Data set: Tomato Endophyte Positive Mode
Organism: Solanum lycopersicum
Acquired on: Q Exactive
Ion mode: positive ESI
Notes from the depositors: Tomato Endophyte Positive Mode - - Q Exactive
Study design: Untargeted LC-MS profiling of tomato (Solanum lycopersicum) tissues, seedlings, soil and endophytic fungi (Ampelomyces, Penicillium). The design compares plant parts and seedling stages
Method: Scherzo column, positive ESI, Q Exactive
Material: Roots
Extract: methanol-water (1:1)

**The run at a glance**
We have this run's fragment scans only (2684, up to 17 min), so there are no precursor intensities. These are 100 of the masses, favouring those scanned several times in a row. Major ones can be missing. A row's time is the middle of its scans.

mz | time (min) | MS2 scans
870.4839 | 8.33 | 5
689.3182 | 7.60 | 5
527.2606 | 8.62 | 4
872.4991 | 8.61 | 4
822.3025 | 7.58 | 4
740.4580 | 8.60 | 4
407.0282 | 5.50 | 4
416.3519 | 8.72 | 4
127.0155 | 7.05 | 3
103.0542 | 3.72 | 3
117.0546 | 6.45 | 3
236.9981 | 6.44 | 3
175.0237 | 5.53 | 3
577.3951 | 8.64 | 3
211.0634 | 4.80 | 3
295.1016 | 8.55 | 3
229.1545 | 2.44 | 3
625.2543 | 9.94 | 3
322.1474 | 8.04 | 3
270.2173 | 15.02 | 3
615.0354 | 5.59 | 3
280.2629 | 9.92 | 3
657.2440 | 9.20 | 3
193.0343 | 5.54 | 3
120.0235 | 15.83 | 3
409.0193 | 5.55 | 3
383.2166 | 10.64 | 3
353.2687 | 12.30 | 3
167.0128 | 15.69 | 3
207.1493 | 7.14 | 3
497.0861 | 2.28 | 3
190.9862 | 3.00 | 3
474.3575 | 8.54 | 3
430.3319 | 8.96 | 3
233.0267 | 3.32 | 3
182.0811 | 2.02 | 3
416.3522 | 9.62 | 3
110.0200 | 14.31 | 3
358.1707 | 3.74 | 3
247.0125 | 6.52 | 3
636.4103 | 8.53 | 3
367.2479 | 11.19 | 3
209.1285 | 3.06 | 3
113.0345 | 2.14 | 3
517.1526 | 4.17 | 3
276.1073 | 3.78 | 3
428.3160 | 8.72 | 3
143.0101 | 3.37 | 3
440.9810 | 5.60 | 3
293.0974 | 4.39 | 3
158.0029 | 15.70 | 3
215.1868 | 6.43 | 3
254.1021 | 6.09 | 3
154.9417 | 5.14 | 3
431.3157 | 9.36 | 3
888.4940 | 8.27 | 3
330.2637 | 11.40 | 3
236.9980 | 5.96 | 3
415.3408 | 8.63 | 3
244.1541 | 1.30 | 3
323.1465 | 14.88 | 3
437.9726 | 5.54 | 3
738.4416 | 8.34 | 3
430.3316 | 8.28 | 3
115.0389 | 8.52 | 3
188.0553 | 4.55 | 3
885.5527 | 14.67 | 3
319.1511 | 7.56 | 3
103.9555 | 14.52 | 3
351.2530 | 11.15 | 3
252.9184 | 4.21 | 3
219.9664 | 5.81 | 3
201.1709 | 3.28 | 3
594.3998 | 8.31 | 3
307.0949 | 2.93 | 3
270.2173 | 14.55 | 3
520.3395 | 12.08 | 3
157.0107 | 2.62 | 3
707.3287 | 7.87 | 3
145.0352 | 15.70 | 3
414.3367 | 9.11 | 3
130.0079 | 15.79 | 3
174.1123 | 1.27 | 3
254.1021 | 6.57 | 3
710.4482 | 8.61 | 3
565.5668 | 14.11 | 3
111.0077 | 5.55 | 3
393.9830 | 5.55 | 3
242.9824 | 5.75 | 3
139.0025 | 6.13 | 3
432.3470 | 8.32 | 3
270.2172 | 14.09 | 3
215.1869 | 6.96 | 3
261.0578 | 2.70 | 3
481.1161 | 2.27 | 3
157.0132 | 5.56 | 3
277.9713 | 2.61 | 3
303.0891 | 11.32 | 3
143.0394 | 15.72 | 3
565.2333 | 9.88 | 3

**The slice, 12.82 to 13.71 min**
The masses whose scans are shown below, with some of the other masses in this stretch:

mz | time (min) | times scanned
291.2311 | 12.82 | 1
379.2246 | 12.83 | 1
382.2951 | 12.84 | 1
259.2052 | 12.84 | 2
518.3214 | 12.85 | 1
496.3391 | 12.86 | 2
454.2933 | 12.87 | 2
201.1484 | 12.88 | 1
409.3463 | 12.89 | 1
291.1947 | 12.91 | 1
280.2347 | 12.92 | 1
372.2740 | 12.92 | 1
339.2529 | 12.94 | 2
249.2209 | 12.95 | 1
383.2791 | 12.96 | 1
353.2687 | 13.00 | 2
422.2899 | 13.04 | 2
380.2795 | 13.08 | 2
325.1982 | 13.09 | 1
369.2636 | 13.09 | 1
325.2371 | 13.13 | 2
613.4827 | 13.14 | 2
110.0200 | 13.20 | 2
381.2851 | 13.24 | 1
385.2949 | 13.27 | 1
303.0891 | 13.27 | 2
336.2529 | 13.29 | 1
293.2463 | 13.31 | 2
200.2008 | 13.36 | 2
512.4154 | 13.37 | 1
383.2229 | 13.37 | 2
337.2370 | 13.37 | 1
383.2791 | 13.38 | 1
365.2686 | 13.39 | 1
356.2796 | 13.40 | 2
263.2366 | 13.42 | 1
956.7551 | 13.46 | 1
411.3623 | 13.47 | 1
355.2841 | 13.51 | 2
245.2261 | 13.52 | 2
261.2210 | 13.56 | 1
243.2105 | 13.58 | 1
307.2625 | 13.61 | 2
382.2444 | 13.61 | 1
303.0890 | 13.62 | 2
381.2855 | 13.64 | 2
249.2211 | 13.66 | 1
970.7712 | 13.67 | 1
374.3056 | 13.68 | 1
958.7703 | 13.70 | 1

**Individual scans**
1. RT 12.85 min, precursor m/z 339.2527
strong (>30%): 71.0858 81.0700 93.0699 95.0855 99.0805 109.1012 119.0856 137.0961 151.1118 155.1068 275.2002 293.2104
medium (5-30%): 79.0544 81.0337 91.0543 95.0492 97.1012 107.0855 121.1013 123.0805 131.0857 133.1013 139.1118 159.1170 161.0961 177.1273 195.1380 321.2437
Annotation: Likely formula C20H34O4 ([M+H]+, ion C20H35O4+). Estimated probability 0.80. Class: Fatty Acyls.
Peaks: 71.0858 C5H11+ | 79.0544 C6H7+ | 81.0337 C5H5O+ | 81.0700 C6H9+ | 91.0543 C7H7+ | 93.0699 C7H9+ | 95.0492 C6H7O+ | 95.0855 C7H11+ | 97.1012 C7H13+ | 99.0805 C6H11O+ | 107.0855 C8H11+ | 109.1012 C8H13+ | 119.0856 C9H11+ | 121.1013 C9H13+ | 123.0805 C8H11O+ | 131.0857 C10H11+ | 133.1013 C10H13+ | 137.0961 C9H13O+ | 139.1118 C9H15O+ | 151.1118 C10H15O+ | 155.1068 C9H15O2+ | 159.1170 C12H15+ | 161.0961 C11H13O+ | 177.1273 C12H17O+ | 195.1380 C12H19O2+ | 275.2002 C18H27O2+ | 293.2104 C18H29O3+ loss of C2H6O | 321.2437 C20H33O3+ loss of H2O

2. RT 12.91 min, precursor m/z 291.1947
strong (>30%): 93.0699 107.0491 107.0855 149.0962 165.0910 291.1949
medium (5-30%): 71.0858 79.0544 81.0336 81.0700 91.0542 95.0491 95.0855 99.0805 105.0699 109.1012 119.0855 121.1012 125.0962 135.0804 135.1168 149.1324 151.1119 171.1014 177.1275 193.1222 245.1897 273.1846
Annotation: Composition C18H27O3+; not identified further. Estimated probability 1.00.
Peaks: 71.0858 C5H11+ | 79.0544 C6H7+ | 81.0336 C5H5O+ | 81.0700 C6H9+ | 91.0542 C7H7+ | 93.0699 C7H9+ | 95.0491 C6H7O+ | 95.0855 C7H11+ | 99.0805 C6H11O+ | 105.0699 C8H9+ | 107.0491 C7H7O+ | 107.0855 C8H11+ | 109.1012 C8H13+ | 119.0855 C9H11+ | 121.1012 C9H13+ | 125.0962 C8H13O+ | 135.0804 C9H11O+ | 135.1168 C10H15+ | 149.0962 C10H13O+ | 149.1324 C11H17+ | 151.1119 C10H15O+ | 165.0910 C10H13O2+ | 171.1014 C9H15O3+ | 177.1275 C12H17O+ | 193.1222 C12H17O2+ loss of C6H10O | 245.1897 C17H25O+ loss of CH2O2 | 273.1846 C18H25O2+ loss of H2O | 291.1949 C18H27O3+ (precursor)

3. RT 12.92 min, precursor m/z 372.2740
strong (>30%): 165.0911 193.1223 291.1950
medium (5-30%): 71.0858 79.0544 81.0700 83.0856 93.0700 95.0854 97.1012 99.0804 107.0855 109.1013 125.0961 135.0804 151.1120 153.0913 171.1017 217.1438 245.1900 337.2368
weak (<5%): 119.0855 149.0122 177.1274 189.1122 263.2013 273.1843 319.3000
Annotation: Likely formula C20H34O5 ([M+NH4]+, ion C20H38NO5+). Estimated probability 0.99.
Peaks: 71.0858 C5H11+ | 79.0544 C6H7+ | 81.0700 C6H9+ | 83.0856 C6H11+ | 93.0700 C7H9+ | 95.0854 C7H11+ | 97.1012 C7H13+ | 99.0804 C6H11O+ | 107.0855 C8H11+ | 109.1013 C8H13+ | 125.0961 C8H13O+ | 135.0804 C9H11O+ | 151.1120 C10H15O+ | 153.0913 C9H13O2+ | 165.0911 C10H13O2+ | 171.1017 C9H15O3+ | 189.1122 C9H17O4+ | 193.1223 C12H17O2+ | 217.1438 C11H21O4+ | 245.1900 C17H25O+ | 263.2013 C17H27O2+ | 291.1950 C18H27O3+ | 337.2368 C20H33O4+ loss of H2O + NH3

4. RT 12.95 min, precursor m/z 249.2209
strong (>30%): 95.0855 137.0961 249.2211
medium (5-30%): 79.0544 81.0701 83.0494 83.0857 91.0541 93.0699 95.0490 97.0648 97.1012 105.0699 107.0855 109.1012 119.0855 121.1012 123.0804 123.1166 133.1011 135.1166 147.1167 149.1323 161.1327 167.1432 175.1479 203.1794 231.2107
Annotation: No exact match. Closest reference: b-Caryophyllene oxide, C=C1CCC2OC2(C)CCC2C1CC2(C)C ([M+H]+ 221.1900), shifted by +28.0313 (+C2H4). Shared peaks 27, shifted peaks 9. That gives C17H28O ([M+H]+). The scaffold is a hypothesis.
Peaks: 79.0544 C6H7+ | 81.0701 C6H9+ | 83.0494 C5H7O+ | 83.0857 C6H11+ | 91.0541 C7H7+ | 93.0699 C7H9+ | 95.0490 C6H7O+ | 95.0855 C7H11+ | 97.0648 C6H9O+ | 97.1012 C7H13+ | 105.0699 C8H9+ | 107.0855 C8H11+ | 109.1012 C8H13+ | 119.0855 C9H11+ | 121.1012 C9H13+ | 123.0804 C8H11O+ | 123.1166 C9H15+ | 133.1011 C10H13+ | 135.1166 C10H15+ | 137.0961 C9H13O+ | 147.1167 C11H15+ | 149.1323 C11H17+ | 161.1327 C12H17+ loss of C5H12O | 167.1432 C11H19O+ loss of C6H10 | 175.1479 C13H19+ loss of C4H10O | 203.1794 C15H23+ loss of C2H6O | 231.2107 C17H27+ loss of H2O | 249.2211 C17H29O+ (precursor)

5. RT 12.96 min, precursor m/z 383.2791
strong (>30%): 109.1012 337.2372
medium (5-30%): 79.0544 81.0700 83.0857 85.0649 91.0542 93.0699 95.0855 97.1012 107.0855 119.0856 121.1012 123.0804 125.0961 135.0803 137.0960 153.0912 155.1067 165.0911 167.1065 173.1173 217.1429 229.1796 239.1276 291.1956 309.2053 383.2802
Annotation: Tentative composition C22H39O5+. Estimated probability 0.50.
Peaks: 79.0544 C6H7+ | 81.0700 C6H9+ | 83.0857 C6H11+ | 85.0649 C5H9O+ | 91.0542 C7H7+ | 93.0699 C7H9+ | 95.0855 C7H11+ | 97.1012 C7H13+ | 107.0855 C8H11+ | 109.1012 C8H13+ | 119.0856 C9H11+ | 121.1012 C9H13+ | 123.0804 C8H11O+ | 125.0961 C8H13O+ | 135.0803 C9H11O+ | 137.0960 C9H13O+ | 153.0912 C9H13O2+ | 155.1067 C9H15O2+ | 165.0911 C10H13O2+ | 167.1065 C10H15O2+ | 173.1173 C9H17O3+ | 217.1429 C11H21O4+ | 229.1796 C13H25O3+ | 239.1276 C13H19O4+ | 309.2053 C18H29O4+ loss of C4H10O | 337.2372 C20H33O4+ loss of C2H6O | 383.2802 C22H39O5+ (precursor)

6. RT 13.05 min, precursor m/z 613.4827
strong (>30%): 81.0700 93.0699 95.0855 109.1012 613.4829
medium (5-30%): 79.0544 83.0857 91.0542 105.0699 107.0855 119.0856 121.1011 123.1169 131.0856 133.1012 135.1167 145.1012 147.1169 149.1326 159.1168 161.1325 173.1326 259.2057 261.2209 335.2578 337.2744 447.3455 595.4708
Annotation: Likely formula C39H64O5 ([M+H]+, ion C39H65O5+). Estimated probability 0.95. Class: Glycerolipids.
Peaks: 79.0544 C6H7+ | 81.0700 C6H9+ | 83.0857 C6H11+ | 91.0542 C7H7+ | 93.0699 C7H9+ | 95.0855 C7H11+ | 105.0699 C8H9+ | 107.0855 C8H11+ | 109.1012 C8H13+ | 119.0856 C9H11+ | 121.1011 C9H13+ | 123.1169 C9H15+ | 131.0856 C10H11+ | 133.1012 C10H13+ | 135.1167 C10H15+ | 145.1012 C11H13+ | 147.1169 C11H15+ | 149.1326 C11H17+ | 159.1168 C12H15+ | 161.1325 C12H17+ | 173.1326 C13H17+ | 259.2057 C18H27O+ | 261.2209 C18H29O+ | 335.2578 C21H35O3+ | 337.2744 C21H37O3+ | 447.3455 C28H47O4+ | 595.4708 C39H63O4+ loss of H2O | 613.4829 C39H65O5+ (precursor)

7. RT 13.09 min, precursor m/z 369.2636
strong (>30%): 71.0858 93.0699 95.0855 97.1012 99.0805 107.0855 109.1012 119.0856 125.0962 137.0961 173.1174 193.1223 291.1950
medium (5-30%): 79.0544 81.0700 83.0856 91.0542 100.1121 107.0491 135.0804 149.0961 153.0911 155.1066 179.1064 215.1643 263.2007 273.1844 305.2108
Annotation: Composition C21H37O5+; not identified further. Estimated probability 0.99.
Peaks: 71.0858 C5H11+ | 79.0544 C6H7+ | 81.0700 C6H9+ | 83.0856 C6H11+ | 91.0542 C7H7+ | 93.0699 C7H9+ | 95.0855 C7H11+ | 97.1012 C7H13+ | 99.0805 C6H11O+ | 107.0491 C7H7O+ | 107.0855 C8H11+ | 109.1012 C8H13+ | 119.0856 C9H11+ | 125.0962 C8H13O+ | 135.0804 C9H11O+ | 137.0961 C9H13O+ | 149.0961 C10H13O+ | 153.0911 C9H13O2+ | 155.1066 C9H15O2+ | 173.1174 C9H17O3+ | 179.1064 C11H15O2+ | 193.1223 C12H17O2+ | 215.1643 C12H23O3+ | 263.2007 C17H27O2+ | 273.1844 C18H25O2+ | 291.1950 C18H27O3+ | 305.2108 C19H29O3+

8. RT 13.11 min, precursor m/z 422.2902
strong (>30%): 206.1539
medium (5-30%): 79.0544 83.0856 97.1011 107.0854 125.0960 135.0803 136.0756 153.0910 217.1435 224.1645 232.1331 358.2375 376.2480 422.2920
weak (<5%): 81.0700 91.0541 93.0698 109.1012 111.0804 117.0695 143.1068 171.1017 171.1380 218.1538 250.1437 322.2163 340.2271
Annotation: Composition C24H40NO5+; not identified further. Estimated probability 0.92.
Peaks: 79.0544 C6H7+ | 81.0700 C6H9+ | 83.0856 C6H11+ | 93.0698 C7H9+ | 97.1011 C7H13+ | 107.0854 C8H11+ | 125.0960 C8H13O+ | 135.0803 C9H11O+ | 136.0756 C8H10NO+ | 153.0910 C9H13O2+ | 206.1539 C13H20NO+ | 217.1435 C11H21O4+ | 224.1645 C13H22NO2+ | 232.1331 C14H18NO2+ | 358.2375 C22H32NO3+ | 376.2480 C22H34NO4+ loss of C2H6O | 422.2920 C24H40NO5+ (precursor)

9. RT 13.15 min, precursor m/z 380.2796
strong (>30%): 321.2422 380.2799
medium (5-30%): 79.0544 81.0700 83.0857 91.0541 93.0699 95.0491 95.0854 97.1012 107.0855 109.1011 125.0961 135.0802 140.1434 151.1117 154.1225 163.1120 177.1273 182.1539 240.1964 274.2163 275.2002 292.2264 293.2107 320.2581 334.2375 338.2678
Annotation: Composition C22H38NO4+; not identified further. Estimated probability 0.99.
Peaks: 79.0544 C6H7+ | 81.0700 C6H9+ | 83.0857 C6H11+ | 91.0541 C7H7+ | 93.0699 C7H9+ | 95.0491 C6H7O+ | 95.0854 C7H11+ | 97.1012 C7H13+ | 107.0855 C8H11+ | 109.1011 C8H13+ | 125.0961 C8H13O+ | 135.0802 C9H11O+ | 140.1434 C9H18N+ | 151.1117 C10H15O+ | 154.1225 C9H16NO+ | 163.1120 C11H15O+ | 177.1273 C12H17O+ | 182.1539 C11H20NO+ | 240.1964 C14H26NO2+ | 274.2163 C18H28NO+ | 275.2002 C18H27O2+ | 292.2264 C18H30NO2+ loss of C4H8O2 | 293.2107 C18H29O3+ loss of C4H9NO | 320.2581 C20H34NO2+ loss of C2H4O2 | 321.2422 C20H33O3+ loss of C2H5NO | 334.2375 C20H32NO3+ loss of C2H6O | 338.2678 C20H36NO3+ loss of C2H2O | 380.2799 C22H38NO4+ (precursor)

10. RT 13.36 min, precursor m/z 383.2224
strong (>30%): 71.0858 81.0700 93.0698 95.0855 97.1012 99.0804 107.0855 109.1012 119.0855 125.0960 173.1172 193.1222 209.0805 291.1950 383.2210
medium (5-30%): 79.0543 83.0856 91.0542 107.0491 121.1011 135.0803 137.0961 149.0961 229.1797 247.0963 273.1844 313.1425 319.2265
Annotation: Precursor ion composition C24H31O4+; no structure assigned.
Peaks: 71.0858 C5H11+ | 79.0543 C6H7+ | 81.0700 C6H9+ | 83.0856 C6H11+ | 91.0542 C7H7+ | 93.0698 C7H9+ | 95.0855 C7H11+ | 97.1012 C7H13+ | 99.0804 C6H11O+ | 107.0491 C7H7O+ | 107.0855 C8H11+ | 109.1012 C8H13+ | 119.0855 C9H11+ | 121.1011 C9H13+ | 125.0960 C8H13O+ | 135.0803 C9H11O+ | 137.0961 C9H13O+ | 149.0961 C10H13O+ | 173.1172 C9H17O3+ | 193.1222 C12H17O2+ | 209.0805 C11H13O4+ | 229.1797 C13H25O3+ | 247.0963 C14H15O4+ | 273.1844 C18H25O2+ | 291.1950 C18H27O3+ loss of C6H4O | 313.1425 C19H21O4+ loss of C5H10 | 383.2210 C24H31O4+ (precursor)

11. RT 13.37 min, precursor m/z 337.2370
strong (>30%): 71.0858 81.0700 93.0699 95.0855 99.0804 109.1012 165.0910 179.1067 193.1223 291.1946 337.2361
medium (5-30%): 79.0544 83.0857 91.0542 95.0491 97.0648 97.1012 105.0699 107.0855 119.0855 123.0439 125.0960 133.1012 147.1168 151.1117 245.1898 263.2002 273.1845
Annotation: Composition C20H33O4+; not identified further. Estimated probability 1.00.
Peaks: 71.0858 C5H11+ | 79.0544 C6H7+ | 81.0700 C6H9+ | 83.0857 C6H11+ | 91.0542 C7H7+ | 93.0699 C7H9+ | 95.0491 C6H7O+ | 95.0855 C7H11+ | 97.0648 C6H9O+ | 97.1012 C7H13+ | 99.0804 C6H11O+ | 105.0699 C8H9+ | 107.0855 C8H11+ | 109.1012 C8H13+ | 119.0855 C9H11+ | 123.0439 C7H7O2+ | 125.0960 C8H13O+ | 133.1012 C10H13+ | 147.1168 C11H15+ | 151.1117 C10H15O+ | 165.0910 C10H13O2+ | 179.1067 C11H15O2+ | 193.1223 C12H17O2+ | 245.1898 C17H25O+ loss of C3H8O3 | 263.2002 C17H27O2+ loss of C3H6O2 | 273.1845 C18H25O2+ | 291.1946 C18H27O3+ loss of C2H6O | 337.2361 C20H33O4+ (precursor)

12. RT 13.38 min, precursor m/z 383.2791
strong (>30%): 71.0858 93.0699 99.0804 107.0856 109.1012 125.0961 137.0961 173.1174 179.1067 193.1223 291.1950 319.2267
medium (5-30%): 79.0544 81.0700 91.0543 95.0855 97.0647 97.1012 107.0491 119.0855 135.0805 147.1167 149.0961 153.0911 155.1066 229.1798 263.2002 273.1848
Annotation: Composition C22H39O5+; not identified further. Estimated probability 0.99. Class: Fatty Acyls.
Peaks: 71.0858 C5H11+ | 79.0544 C6H7+ | 81.0700 C6H9+ | 91.0543 C7H7+ | 93.0699 C7H9+ | 95.0855 C7H11+ | 97.0647 C6H9O+ | 97.1012 C7H13+ | 99.0804 C6H11O+ | 107.0491 C7H7O+ | 107.0856 C8H11+ | 109.1012 C8H13+ | 119.0855 C9H11+ | 125.0961 C8H13O+ | 135.0805 C9H11O+ | 137.0961 C9H13O+ | 147.1167 C11H15+ | 149.0961 C10H13O+ | 153.0911 C9H13O2+ | 155.1066 C9H15O2+ | 173.1174 C9H17O3+ | 179.1067 C11H15O2+ | 193.1223 C12H17O2+ | 229.1798 C13H25O3+ | 263.2002 C17H27O2+ | 319.2267 C20H31O3+

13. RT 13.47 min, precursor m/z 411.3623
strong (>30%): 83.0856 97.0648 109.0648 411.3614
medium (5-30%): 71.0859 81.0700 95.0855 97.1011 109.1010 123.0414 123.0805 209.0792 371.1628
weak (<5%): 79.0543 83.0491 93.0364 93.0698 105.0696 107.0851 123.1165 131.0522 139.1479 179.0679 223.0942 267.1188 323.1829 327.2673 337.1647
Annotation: Likely formula C29H46O ([M+H]+, ion C29H47O+). Estimated probability 0.97. Class: Steroids and steroid derivatives.
Peaks: 71.0859 C5H11+ | 81.0700 C6H9+ | 83.0491 C5H7O+ | 83.0856 C6H11+ | 95.0855 C7H11+ | 97.0648 C6H9O+ | 97.1011 C7H13+ | 109.0648 C7H9O+ | 109.1010 C8H13+ | 123.0805 C8H11O+ | 411.3614 C29H47O+ (precursor)
Candidates for C29H46O [M+H]+, with the chance of each: Stigmasta-4,22-dien-3-one, CCC(C=CC(C)C1CCC2C3CCC4=CC(=O)CCC4(C)C3CCC12C)C(C)C (0.49) | C=C(C)C(C)(C)CCC(C)C1CCC2C3CCC4=CC(=O)CCC4(C)C3CCC12C (0.04) | CCC(=CCC(C)C)C(C)C1CCC2C3CCC4=CC(=O)CCC4(C)C3CCC12C (0.04) | not listed (0.43)

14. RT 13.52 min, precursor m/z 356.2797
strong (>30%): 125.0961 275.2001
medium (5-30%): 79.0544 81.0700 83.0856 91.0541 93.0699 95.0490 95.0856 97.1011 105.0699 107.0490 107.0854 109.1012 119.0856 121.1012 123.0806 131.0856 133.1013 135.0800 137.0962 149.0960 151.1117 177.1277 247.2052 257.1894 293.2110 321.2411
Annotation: Composition C20H38NO4+; not identified further. Estimated probability 0.98. Class: Fatty Acyls.
Peaks: 79.0544 C6H7+ | 81.0700 C6H9+ | 83.0856 C6H11+ | 91.0541 C7H7+ | 93.0699 C7H9+ | 95.0490 C6H7O+ | 95.0856 C7H11+ | 97.1011 C7H13+ | 105.0699 C8H9+ | 107.0490 C7H7O+ | 107.0854 C8H11+ | 109.1012 C8H13+ | 119.0856 C9H11+ | 121.1012 C9H13+ | 123.0806 C8H11O+ | 125.0961 C8H13O+ | 131.0856 C10H11+ | 133.1013 C10H13+ | 135.0800 C9H11O+ | 137.0962 C9H13O+ | 149.0960 C10H13O+ | 151.1117 C10H15O+ | 177.1277 C12H17O+ | 247.2052 C17H27O+ | 257.1894 C18H25O+ | 275.2001 C18H27O2+ | 293.2110 C18H29O3+ | 321.2411 C20H33O3+ loss of H2O + NH3

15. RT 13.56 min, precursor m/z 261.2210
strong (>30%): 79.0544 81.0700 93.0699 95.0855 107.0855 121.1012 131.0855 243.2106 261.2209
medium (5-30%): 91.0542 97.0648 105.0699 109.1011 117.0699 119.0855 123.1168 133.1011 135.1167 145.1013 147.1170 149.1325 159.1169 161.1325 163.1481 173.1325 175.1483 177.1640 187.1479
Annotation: A weak lead: FA 18:3, C18H30O2, [M+H-H2O]+. Estimated probability 0.54.
Peaks: 79.0544 C6H7+ | 81.0700 C6H9+ | 91.0542 C7H7+ | 93.0699 C7H9+ | 95.0855 C7H11+ | 97.0648 C6H9O+ | 105.0699 C8H9+ | 107.0855 C8H11+ | 109.1011 C8H13+ | 117.0699 C9H9+ | 119.0855 C9H11+ | 121.1012 C9H13+ | 123.1168 C9H15+ | 131.0855 C10H11+ | 133.1011 C10H13+ | 135.1167 C10H15+ | 145.1013 C11H13+ | 147.1170 C11H15+ | 149.1325 C11H17+ | 159.1169 C12H15+ | 161.1325 C12H17+ | 163.1481 C12H19+ loss of C6H10O | 173.1325 C13H17+ loss of C5H12O | 175.1483 C13H19+ loss of C5H10O | 177.1640 C13H21+ loss of C5H8O | 187.1479 C14H19+ loss of C4H10O | 243.2106 C18H27+ loss of H2O | 261.2209 C18H29O+ (precursor)

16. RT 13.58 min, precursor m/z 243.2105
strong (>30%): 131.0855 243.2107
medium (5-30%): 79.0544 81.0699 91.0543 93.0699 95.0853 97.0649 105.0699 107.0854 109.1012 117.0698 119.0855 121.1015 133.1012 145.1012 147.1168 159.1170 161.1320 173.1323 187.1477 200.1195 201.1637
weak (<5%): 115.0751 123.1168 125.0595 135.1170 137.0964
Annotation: Appears at about the same time as scan 15, and the two masses fit one molecule, C18H30O2, as [M+H-H2O]+ there and [M+H-2H2O]+ here. The ion is then C18H27+.
Peaks: 79.0544 C6H7+ | 81.0699 C6H9+ | 91.0543 C7H7+ | 93.0699 C7H9+ | 95.0853 C7H11+ | 105.0699 C8H9+ | 107.0854 C8H11+ | 109.1012 C8H13+ | 117.0698 C9H9+ | 119.0855 C9H11+ | 121.1015 C9H13+ | 123.1168 C9H15+ | 131.0855 C10H11+ | 133.1012 C10H13+ | 135.1170 C10H15+ | 145.1012 C11H13+ loss of C7H14 | 147.1168 C11H15+ loss of C7H12 | 159.1170 C12H15+ loss of C6H12 | 161.1320 C12H17+ loss of C6H10 | 173.1323 C13H17+ loss of C5H10 | 187.1477 C14H19+ loss of C4H8 | 201.1637 C15H21+ loss of C3H6 | 243.2107 C18H27+ (precursor)
Candidates for C18H28O [M+H-H2O]+, with the chance of each: CCC=CCC=CCC=CC=CC(O)CC=CCC (in silico) (0.04) | CCC=CCC=CC=CC(O)CC=CCC=CCC (in silico) (0.03) | CCC=CCC=CCC=CCC=CC=CC(O)CC (in silico) (0.03) | not listed (0.90)

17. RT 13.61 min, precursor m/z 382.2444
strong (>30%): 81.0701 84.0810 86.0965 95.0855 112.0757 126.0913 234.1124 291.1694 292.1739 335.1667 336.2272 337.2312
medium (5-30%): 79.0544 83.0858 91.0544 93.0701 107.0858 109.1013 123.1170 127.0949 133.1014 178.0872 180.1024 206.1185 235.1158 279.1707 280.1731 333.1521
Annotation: Small ions: 133.1014 C10H13+, 126.0913 C7H12NO+, 123.1170 C9H15+, 112.0757 C6H10NO+, 109.1013 C8H13+, 107.0858 C8H11+, 95.0855 C7H11+, 93.0701 C7H9+, 91.0544 C7H7+, 86.0965 C5H12N+, 84.0810 C5H10N+, 83.0858 C6H11+, 81.0701 C6H9+, 79.0544 C6H7+. Possible markers: 86.0965 (leucine or isoleucine immonium), 84.0810 (lysine or pipecolate immonium).

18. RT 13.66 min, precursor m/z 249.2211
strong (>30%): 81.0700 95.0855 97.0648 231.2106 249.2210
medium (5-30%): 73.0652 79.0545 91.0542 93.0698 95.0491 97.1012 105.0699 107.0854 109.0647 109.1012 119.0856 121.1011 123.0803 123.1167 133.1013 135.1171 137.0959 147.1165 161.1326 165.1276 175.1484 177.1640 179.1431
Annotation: Composition C17H29O+; not identified further. Estimated probability 0.99.
Peaks: 73.0652 C4H9O+ | 79.0545 C6H7+ | 81.0700 C6H9+ | 91.0542 C7H7+ | 93.0698 C7H9+ | 95.0491 C6H7O+ | 95.0855 C7H11+ | 97.0648 C6H9O+ | 97.1012 C7H13+ | 105.0699 C8H9+ | 107.0854 C8H11+ | 109.0647 C7H9O+ | 109.1012 C8H13+ | 119.0856 C9H11+ | 121.1011 C9H13+ | 123.0803 C8H11O+ | 123.1167 C9H15+ | 133.1013 C10H13+ | 135.1171 C10H15+ | 137.0959 C9H13O+ | 147.1165 C11H15+ | 161.1326 C12H17+ loss of C5H12O | 165.1276 C11H17O+ loss of C6H12 | 175.1484 C13H19+ loss of C4H10O | 177.1640 C13H21+ loss of C4H8O | 179.1431 C12H19O+ loss of C5H10 | 231.2106 C17H27+ loss of H2O | 249.2210 C17H29O+ (precursor)

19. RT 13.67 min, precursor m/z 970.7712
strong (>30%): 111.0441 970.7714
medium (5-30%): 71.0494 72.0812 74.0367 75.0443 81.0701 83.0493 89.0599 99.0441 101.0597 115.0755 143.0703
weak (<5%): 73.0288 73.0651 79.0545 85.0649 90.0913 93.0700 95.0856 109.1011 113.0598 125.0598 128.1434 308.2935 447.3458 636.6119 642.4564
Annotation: Small ions: 143.0703 C7H11O3+, 125.0598 C7H9O2+, 115.0755 C6H11O2+, 113.0598 C6H9O2+, 111.0441 C6H7O2+, 109.1011 C8H13+, 101.0597 C5H9O2+, 99.0441 C5H7O2+, 95.0856 C7H11+, 90.0913 C4H12NO+, 89.0599 C4H9O2+, 85.0649 C5H9O+, 83.0493 C5H7O+, 81.0701 C6H9+, 75.0443 C3H7O2+, 73.0651 C4H9O+, 73.0288 C3H5O2+, 72.0812 C4H10N+, 71.0494 C4H7O+. Possible markers: 89.0599 (polyethylene glycol unit).

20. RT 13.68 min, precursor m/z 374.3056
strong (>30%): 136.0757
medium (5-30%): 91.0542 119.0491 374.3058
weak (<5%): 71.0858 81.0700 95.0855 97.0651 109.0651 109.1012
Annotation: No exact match. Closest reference: C16 0 N-Acyl 2-phenylethylamine, CCCCCCCCCCCCCCCC(=O)NCCc1ccccc1 ([M+H]+ 360.3261), shifted by +13.9793 (+O -H2). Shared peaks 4, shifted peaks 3. Formula C24H39NO2, [M+H]+. Reads as CH2 oxidized to a carbonyl. The link is tentative.
Peaks: 71.0858 C5H11+ | 81.0700 C6H9+ | 95.0855 C7H11+ | 97.0651 C6H9O+ | 109.0651 C7H9O+ | 109.1012 C8H13+ | 119.0491 C8H7O+ | 136.0757 C8H10NO+ | 374.3058 C24H40NO2+ (precursor)

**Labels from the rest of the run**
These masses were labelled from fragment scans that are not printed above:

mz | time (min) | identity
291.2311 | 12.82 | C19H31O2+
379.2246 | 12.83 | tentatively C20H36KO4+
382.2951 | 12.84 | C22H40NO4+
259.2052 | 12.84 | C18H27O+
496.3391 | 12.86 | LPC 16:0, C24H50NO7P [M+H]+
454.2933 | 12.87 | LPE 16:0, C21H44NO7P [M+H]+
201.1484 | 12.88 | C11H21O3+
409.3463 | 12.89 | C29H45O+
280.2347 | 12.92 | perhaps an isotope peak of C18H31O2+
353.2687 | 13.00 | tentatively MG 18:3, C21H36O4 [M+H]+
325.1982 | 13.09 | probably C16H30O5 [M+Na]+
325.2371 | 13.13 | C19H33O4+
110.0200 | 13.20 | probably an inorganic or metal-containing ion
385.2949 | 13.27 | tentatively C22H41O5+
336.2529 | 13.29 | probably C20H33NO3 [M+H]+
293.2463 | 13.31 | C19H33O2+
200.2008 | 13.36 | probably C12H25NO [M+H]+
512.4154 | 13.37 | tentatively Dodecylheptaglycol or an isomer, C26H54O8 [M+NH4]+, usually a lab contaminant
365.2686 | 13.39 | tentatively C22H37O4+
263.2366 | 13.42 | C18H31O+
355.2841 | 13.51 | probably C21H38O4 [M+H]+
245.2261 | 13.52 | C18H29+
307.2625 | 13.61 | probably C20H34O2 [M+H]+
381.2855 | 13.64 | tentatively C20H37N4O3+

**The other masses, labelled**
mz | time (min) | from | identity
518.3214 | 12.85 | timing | probably [M+Na]+ of the molecule that gives 496.3391 (LPC 16:0)
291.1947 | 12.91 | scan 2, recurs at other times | C18H27O3+ (perhaps background, or a peak's tail)
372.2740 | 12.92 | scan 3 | probably C20H34O5 [M+NH4]+
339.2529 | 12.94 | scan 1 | probably C20H34O4 [M+H]+
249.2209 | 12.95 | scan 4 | probably C17H28O [M+H]+
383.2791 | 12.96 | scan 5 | tentatively C22H39O5+
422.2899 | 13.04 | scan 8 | C24H40NO5+
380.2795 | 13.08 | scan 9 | C22H38NO4+
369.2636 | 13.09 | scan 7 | C21H37O5+
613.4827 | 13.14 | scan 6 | probably C39H64O5 [M+H]+
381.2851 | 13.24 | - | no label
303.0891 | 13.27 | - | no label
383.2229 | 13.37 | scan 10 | C24H31O4+
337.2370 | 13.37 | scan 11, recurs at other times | C20H33O4+ (perhaps background, or a peak's tail)
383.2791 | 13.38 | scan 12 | C22H39O5+
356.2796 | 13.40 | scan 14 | C20H38NO4+
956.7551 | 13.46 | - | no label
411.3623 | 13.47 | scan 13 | probably C29H46O [M+H]+
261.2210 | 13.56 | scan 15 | tentatively FA 18:3, C18H30O2 [M+H-H2O]+
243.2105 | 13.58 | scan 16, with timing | probably [M+H-2H2O]+ of the molecule that gives 261.2210 (tentatively FA 18:3)
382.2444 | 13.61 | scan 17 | no label
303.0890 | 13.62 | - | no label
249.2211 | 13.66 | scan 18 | C17H29O+
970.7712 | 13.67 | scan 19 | no label
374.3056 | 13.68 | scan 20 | probably C24H39NO2 [M+H]+
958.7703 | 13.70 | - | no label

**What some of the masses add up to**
- At 12.86 min, 2 masses probably come from one molecule, LPC 16:0 (C24H50NO7P): 496.3391 [M+H]+ and 518.3214 [M+Na]+.
- At 13.56 min, 2 masses probably come from one molecule, tentatively FA 18:3 (C18H30O2): 261.2210 [M+H-H2O]+ and 243.2105 [M+H-2H2O]+.